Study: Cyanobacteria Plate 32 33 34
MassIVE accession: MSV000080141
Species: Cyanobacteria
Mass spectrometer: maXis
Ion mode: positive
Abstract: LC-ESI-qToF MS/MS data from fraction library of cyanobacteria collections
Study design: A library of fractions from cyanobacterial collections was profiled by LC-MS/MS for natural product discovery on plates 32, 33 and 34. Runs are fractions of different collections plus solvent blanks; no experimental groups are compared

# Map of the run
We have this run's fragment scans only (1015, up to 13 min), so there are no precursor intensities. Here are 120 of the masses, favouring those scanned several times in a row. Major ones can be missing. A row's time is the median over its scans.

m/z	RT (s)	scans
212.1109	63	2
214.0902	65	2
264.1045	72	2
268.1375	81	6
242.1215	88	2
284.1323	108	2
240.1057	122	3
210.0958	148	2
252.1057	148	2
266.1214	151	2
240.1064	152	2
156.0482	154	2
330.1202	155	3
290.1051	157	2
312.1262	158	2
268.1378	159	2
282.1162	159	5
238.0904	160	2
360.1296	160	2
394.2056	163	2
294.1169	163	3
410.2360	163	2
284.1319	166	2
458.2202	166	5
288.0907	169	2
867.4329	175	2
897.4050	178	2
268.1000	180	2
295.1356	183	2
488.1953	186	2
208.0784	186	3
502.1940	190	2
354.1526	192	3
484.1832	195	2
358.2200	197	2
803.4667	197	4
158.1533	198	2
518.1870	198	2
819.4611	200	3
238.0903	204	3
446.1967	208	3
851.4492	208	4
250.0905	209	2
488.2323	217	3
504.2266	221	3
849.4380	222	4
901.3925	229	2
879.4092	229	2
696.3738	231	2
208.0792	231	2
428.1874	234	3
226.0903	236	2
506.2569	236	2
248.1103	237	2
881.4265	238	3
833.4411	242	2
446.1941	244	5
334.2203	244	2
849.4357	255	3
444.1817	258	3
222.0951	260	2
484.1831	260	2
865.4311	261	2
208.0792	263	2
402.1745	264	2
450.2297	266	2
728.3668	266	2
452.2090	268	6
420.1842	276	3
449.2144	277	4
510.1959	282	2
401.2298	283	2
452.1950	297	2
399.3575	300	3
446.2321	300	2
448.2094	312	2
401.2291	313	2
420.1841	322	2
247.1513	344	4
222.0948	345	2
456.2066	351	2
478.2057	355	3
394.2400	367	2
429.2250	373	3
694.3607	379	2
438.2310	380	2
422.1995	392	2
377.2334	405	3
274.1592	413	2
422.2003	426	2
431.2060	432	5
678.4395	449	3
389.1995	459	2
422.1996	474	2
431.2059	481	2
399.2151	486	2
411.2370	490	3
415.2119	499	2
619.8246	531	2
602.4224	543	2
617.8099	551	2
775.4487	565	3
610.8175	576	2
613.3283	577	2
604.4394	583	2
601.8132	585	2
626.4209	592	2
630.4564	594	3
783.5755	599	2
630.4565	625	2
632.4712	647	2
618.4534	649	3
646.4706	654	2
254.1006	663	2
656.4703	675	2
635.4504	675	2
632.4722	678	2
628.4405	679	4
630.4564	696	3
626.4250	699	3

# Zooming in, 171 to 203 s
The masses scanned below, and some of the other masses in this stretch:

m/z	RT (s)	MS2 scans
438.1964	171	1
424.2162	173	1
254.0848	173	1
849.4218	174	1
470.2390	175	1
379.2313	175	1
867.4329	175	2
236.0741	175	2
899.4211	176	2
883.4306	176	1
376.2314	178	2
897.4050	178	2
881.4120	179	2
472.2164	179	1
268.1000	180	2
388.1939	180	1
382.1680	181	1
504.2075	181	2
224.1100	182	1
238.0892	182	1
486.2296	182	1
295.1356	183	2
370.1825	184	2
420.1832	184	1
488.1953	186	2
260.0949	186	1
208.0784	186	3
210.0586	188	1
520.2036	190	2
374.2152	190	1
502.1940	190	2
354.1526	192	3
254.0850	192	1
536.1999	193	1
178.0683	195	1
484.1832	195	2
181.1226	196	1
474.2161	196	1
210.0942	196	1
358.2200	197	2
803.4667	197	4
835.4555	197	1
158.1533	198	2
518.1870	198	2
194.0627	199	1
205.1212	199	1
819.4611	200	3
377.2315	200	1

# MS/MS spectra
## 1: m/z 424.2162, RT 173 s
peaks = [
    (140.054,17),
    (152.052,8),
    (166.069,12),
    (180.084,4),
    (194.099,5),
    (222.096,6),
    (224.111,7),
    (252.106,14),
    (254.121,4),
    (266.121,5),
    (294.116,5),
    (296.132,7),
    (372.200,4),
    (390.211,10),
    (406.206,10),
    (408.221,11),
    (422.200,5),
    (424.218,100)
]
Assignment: Losses from the precursor: H2O to 406.206. Candidate ion formulas, none certain: C22H34NO5S+ 0.84. If right, neutral C22H33NO5S, [M+H]+. Under C22H34NO5S+: assigned product ions: 406.206 C22H32NO4S+, 296.132 C15H22NO3S+, 294.116 C15H20NO3S+, 266.121 C14H20NO2S+, 254.121 C13H20NO2S+, 252.106 C13H18NO2S+, 222.096 C12H16NOS+, 194.099 C11H16NS+.

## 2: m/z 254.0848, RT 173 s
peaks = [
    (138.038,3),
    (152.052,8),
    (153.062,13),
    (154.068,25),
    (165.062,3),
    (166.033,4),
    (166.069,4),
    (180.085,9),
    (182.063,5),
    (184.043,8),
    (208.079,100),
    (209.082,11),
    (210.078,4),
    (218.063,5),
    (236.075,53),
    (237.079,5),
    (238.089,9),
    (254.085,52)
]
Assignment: C12H16NO3S+; most likely C12H15NO3S as [M+H]+. No structure assigned. Confidence 0.86.
Assigned peaks:
  254.085 precursor
  236.075 C12H14NO2S+ loss of H2O
  218.063 C12H12NOS+ loss of 2 H2O
  184.043 C8H10NO2S+ loss of C4H6O
  182.063 C9H12NOS+ loss of C3H4O2

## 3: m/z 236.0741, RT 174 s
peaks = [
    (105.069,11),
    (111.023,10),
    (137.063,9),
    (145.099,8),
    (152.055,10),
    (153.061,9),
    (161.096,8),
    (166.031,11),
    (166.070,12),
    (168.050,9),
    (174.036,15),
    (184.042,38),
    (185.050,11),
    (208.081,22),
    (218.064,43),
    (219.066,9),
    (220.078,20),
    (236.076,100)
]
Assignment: Appears at about the same time as scan 2, and together they fit one molecule, C12H15NO3S, as [M+H]+ there and [M+H-H2O]+ here. Going by this scan only: Losses from the precursor: H2O to 218.064.

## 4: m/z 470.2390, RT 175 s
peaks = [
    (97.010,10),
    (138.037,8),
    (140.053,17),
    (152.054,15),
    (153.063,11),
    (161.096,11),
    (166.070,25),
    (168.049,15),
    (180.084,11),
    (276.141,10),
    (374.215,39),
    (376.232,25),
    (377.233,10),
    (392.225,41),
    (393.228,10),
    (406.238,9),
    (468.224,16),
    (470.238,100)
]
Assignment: Tentative composition C23H37ClN3O5+. A better scan would help confirm this.

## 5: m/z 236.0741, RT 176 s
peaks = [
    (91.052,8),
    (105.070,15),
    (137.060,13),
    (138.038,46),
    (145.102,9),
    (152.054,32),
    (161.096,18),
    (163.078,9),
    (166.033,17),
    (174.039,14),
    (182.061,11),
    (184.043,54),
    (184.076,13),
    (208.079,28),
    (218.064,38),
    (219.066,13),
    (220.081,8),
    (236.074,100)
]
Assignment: Comes out with scan 2, and the two masses fit one molecule, C12H15NO3S, as [M+H]+ there and [M+H-H2O]+ here. That would make the ion C12H14NO2S+.
Assigned peaks:
  236.074 precursor
  218.064 C12H12NOS+ loss of H2O
  184.076 C12H10NO+
  184.043 C8H10NO2S+ loss of C4H4
  182.061 C12H8NO+
  166.033 C8H8NOS+ loss of C4H6O
  161.096 C11H13O+ loss of CHNOS
  137.060 C8H9O2+ loss of C4H5NS
  105.070 C8H9+ loss of C4H5NO2S

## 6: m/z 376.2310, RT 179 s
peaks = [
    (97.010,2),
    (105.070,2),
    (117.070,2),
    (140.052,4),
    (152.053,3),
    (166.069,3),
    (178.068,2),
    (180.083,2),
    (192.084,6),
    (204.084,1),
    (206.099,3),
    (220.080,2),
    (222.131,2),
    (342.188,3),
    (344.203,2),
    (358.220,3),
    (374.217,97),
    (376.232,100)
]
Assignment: Candidate ion formulas, none certain: C22H34NO2S+ 0.89. If right, neutral C22H33NO2S, [M+H]+.

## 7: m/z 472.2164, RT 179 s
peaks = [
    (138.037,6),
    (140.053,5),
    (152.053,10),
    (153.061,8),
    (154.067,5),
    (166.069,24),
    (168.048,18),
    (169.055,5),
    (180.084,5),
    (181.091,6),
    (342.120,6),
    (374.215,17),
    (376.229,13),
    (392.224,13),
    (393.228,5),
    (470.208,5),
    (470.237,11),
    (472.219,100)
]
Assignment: Candidate ion formulas, none certain: C26H34NO5S+ 0.36.

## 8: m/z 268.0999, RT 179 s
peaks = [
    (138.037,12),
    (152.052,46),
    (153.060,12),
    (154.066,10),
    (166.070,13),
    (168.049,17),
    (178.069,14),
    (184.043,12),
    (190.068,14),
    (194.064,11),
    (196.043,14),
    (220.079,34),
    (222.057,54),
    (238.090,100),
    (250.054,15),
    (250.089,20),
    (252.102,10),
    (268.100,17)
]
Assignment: Losses from the precursor: H2O to 250.089, CH2O to 238.090, C2H6O to 222.057. Candidate ion formulas, none certain: C13H18NO3S+ 0.86. Under C13H18NO3S+: peaks explained: 250.089 C13H16NO2S+, 238.090 C12H16NO2S+, 222.057 C11H12NO2S+, 220.079 C12H14NOS+, 196.043 C9H10NO2S+, 194.064 C10H12NOS+, 190.068 C11H12NS+, 184.043 C8H10NO2S+.

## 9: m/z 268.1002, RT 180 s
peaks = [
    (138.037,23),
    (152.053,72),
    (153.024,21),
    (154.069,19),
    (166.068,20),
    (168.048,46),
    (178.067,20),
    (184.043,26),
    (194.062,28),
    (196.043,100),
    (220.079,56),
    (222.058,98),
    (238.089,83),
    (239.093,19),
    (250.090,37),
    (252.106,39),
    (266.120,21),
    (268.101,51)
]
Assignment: C13H18NO3S+ fits the precursor's mass; [M+H]+ of C13H17NO3S. Structure not assigned.
Assigned peaks:
  268.101 precursor
  250.090 C13H16NO2S+ loss of H2O
  238.089 C12H16NO2S+ loss of CH2O
  222.058 C11H12NO2S+ loss of C2H6O
  220.079 C12H14NOS+ loss of CH4O2
  196.043 C9H10NO2S+ loss of C4H8O
  184.043 C8H10NO2S+ loss of C5H8O
  153.024 C7H7NOS+•

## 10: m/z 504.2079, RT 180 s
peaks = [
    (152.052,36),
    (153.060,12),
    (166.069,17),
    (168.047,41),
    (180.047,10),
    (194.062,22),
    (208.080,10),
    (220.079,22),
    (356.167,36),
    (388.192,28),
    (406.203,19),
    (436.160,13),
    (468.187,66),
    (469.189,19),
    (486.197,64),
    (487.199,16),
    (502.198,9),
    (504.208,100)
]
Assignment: Losses from the precursor: H2O to 486.197, 2 H2O to 468.187. Candidate ion formulas, none certain: C26H34NO7S+ 0.17.

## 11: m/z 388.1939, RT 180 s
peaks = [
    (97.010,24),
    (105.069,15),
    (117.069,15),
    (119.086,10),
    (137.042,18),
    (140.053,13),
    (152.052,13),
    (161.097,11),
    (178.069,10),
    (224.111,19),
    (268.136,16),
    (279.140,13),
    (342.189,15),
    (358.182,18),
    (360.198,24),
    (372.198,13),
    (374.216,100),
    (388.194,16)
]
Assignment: Losses from the precursor: CO to 360.198, CH2O to 358.182, CH2O2 to 342.189. Fragments with one fitting formula: 119.086 C9H11+, 105.069 C8H9+.

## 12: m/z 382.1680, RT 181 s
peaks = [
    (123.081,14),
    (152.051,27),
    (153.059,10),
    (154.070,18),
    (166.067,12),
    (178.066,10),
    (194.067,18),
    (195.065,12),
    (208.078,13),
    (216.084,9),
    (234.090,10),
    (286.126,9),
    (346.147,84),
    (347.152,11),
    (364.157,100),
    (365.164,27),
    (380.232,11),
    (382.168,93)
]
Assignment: Tentative composition C20H21FN5O2+. Confidence 0.57.
Assigned peaks:
  382.168 precursor
  365.164 C20H20FN5O+•
  364.157 C20H19FN5O+ loss of H2O
  346.147 C20H17FN5+ loss of 2 H2O
  195.065 C11H7N4+ loss of C9H14FNO2
  194.067 C7H8N5O2+ loss of C13H13F

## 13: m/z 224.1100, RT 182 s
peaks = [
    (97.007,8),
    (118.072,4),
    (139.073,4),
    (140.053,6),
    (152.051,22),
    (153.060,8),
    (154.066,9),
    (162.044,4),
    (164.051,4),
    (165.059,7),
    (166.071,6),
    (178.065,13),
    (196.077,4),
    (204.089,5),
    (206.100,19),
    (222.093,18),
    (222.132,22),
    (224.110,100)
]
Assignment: Tentative composition C12H18NOS+. A better scan would help confirm this.

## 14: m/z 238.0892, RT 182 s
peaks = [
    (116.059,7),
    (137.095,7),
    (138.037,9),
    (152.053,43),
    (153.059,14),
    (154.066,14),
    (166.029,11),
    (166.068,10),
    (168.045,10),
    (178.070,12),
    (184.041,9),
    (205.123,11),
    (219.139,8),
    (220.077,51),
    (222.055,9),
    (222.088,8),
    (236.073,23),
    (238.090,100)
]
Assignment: Losses from the precursor: H2O to 220.077.

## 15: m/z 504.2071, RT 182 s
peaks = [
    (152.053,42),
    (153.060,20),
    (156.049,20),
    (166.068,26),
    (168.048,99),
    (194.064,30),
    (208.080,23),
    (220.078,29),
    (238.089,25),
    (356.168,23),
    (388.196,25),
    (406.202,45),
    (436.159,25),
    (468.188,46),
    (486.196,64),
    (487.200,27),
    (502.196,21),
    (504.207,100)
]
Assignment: Losses from the precursor: H2O to 486.196.

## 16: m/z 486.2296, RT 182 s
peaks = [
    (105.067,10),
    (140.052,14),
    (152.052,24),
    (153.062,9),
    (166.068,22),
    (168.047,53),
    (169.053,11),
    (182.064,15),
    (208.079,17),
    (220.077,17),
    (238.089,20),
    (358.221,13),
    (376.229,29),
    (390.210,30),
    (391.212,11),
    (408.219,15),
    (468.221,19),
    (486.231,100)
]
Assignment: Candidate ion formulas, none certain: C27H36NO5S+ 0.22.

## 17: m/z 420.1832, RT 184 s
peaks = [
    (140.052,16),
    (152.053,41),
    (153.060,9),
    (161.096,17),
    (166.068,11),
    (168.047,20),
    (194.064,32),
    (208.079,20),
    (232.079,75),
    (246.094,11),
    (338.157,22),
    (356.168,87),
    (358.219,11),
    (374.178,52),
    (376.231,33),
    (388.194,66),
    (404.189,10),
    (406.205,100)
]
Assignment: Losses from the precursor: CH2O2 to 374.178, CH2O2 + H2O to 356.168.

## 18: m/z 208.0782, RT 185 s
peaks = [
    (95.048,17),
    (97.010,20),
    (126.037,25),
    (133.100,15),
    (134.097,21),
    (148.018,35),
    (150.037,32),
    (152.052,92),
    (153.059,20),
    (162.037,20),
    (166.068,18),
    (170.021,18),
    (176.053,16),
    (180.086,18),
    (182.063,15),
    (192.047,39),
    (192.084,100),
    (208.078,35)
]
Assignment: Losses from the precursor: C2H6O to 162.037. Candidate ion formulas, none certain: C11H14NOS+ 0.57. If right, neutral C11H13NOS, [M+H]+. Under C11H14NOS+: assigned product ions: 192.047 C10H10NOS+, 182.063 C9H12NOS+, 176.053 C10H10NS+, 162.037 C9H8NS+, 150.037 C8H8NS+, 134.097 C9H12N+, 133.100 C10H13+, 126.037 C6H8NS+, 97.010 C5H5S+, 95.048 C6H7O+.

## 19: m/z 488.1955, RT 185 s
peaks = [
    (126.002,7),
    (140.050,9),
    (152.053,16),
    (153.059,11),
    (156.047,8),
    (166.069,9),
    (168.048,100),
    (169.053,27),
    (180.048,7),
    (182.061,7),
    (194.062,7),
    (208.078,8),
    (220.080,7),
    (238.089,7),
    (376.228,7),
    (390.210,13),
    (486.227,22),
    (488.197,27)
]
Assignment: Candidate ion formulas, none certain: C22H34NO9S+ 0.12.

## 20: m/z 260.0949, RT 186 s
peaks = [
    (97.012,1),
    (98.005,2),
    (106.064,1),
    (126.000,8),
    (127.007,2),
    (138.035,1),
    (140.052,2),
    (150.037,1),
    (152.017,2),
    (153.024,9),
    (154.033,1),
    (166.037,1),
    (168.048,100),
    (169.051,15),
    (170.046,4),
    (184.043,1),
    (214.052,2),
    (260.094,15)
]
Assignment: Tentative composition C11H18NO4S+. Confidence 0.54.
Assigned peaks:
  260.094 precursor
  126.000 C5H4NOS+ loss of C6H14O3
Candidates for C11H17NO4S [M+H]+, with the chance of each:
  0.13 CCOC(=O)CC(O)Cn1c(C)c(C)sc1=O
  0.06 CCOC(=O)CC(O)C(O)c1nc(C)c(C)s1
  0.05 dimethyl 2-[(2-iminothiolan-3-yl)methyl]butanedioate, COC(=O)CC(CC1CCSC1=N)C(=O)OC
  0.76 something else

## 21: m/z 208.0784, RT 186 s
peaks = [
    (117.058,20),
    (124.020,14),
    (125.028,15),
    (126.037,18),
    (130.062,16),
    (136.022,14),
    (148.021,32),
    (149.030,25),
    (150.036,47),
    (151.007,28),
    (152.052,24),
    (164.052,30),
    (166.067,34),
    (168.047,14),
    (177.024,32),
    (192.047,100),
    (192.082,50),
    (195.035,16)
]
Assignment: Unknown.

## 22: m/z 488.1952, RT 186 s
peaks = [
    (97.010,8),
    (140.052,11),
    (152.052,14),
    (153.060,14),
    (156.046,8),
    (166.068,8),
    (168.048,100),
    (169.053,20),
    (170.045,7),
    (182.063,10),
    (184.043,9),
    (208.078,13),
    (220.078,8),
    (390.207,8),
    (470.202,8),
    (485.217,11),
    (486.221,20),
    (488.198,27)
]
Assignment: Candidate ion formulas, none certain: C22H34NO9S+ 0.26.

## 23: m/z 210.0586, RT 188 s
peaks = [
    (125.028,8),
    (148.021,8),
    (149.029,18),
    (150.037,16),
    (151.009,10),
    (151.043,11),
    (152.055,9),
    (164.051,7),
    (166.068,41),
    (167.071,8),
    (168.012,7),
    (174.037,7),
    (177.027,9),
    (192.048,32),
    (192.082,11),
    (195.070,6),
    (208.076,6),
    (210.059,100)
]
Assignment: C10H12NO2S+; most likely C10H11NO2S as [M+H]+. No structure assigned. Confidence 0.79.
Assigned peaks:
  210.059 precursor
  192.048 C10H10NOS+ loss of H2O
  174.037 C10H8NS+ loss of 2 H2O
  168.012 C7H6NO2S+ loss of C3H6
  151.009 C7H5NOS+•
  150.037 C8H8NS+ loss of C2H4O2
  149.029 C8H7NS+•
  148.021 C8H6NS+ loss of C2H6O2
  125.028 C6H7NS+•

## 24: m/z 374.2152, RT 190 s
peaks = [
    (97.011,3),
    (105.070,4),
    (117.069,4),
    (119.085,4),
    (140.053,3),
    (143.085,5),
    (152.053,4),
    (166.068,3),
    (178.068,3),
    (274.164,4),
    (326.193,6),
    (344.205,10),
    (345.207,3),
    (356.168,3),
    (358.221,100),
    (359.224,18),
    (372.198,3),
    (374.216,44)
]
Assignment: Candidate ion formulas, none certain: C22H32NO2S+ 0.57. If right, neutral C22H31NO2S, [M+H]+. Under C22H32NO2S+: fragment formulas: 344.205 C21H30NOS+, 326.193 C21H28NS+, 274.164 C17H24NS+, 143.085 C11H11+.

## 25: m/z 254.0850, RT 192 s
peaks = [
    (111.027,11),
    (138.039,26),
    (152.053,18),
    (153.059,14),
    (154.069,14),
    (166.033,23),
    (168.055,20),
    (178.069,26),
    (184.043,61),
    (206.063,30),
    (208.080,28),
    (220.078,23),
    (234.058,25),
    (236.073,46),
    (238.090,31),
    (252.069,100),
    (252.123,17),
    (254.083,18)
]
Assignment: C12H16NO3S+; most likely C12H15NO3S as [M+H]+. No structure assigned.

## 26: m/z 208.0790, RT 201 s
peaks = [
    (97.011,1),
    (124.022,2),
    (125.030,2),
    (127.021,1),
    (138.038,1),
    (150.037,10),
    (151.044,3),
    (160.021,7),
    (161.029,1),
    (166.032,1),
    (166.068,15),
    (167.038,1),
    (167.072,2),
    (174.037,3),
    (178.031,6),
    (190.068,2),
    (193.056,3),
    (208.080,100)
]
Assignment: Composition C11H14NOS+; not identified further. Confidence 0.98.
Assigned peaks:
  193.056 C10H11NOS+•
  190.068 C11H12NS+ loss of H2O
  178.031 C9H8NOS+ loss of C2H6
  174.037 C10H8NS+
  166.032 C8H8NOS+ loss of C3H6
  160.021 C9H6NS+
  151.044 C8H9NS+•
  150.037 C8H8NS+ loss of C3H6O
  127.021 C6H7OS+ loss of C5H7N
  125.030 C6H7NS+•
  124.022 C6H6NS+ loss of C5H8O
  97.011 C5H5S+ loss of C6H9NO

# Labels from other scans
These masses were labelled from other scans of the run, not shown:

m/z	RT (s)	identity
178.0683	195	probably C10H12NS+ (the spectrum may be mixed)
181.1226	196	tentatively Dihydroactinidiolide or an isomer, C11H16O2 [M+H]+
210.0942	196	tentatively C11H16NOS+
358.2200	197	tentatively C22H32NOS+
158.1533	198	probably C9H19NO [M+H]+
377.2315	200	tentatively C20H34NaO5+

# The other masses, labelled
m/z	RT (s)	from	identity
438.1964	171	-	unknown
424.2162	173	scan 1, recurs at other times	unknown (perhaps background, or a peak's tail)
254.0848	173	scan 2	probably C12H15NO3S [M+H]+
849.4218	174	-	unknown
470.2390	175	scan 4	tentatively C23H37ClN3O5+
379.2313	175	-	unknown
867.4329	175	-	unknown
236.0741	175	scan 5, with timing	probably [M+H-H2O]+ of the molecule that gives 254.0848 (C12H15NO3S)
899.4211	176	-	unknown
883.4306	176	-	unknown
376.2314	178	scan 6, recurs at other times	unknown (perhaps background, or a peak's tail)
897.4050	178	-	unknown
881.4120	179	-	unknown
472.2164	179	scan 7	unknown
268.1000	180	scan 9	probably C13H17NO3S [M+H]+
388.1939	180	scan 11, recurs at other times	unknown (perhaps background, or a peak's tail)
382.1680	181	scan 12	tentatively C20H21FN5O2+
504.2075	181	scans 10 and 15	unknown
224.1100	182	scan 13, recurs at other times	tentatively C12H18NOS+ (perhaps background, or a peak's tail)
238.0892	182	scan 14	unknown
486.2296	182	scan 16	unknown
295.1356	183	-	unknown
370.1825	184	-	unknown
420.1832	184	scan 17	unknown
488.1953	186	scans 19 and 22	unknown
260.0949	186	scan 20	tentatively C11H18NO4S+
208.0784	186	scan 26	C11H14NOS+
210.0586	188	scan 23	probably C10H11NO2S [M+H]+
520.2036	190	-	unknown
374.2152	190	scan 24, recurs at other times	unknown (perhaps background, or a peak's tail)
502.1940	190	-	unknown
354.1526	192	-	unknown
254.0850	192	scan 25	probably C12H15NO3S [M+H]+
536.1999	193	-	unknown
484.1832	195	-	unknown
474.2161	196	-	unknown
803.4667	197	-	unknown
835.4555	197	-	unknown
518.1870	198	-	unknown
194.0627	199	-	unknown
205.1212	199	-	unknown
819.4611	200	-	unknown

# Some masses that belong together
- At 173 s, 2 masses probably come from one molecule, C12H15NO3S: 254.0848 [M+H]+ and 236.0741 [M+H-H2O]+.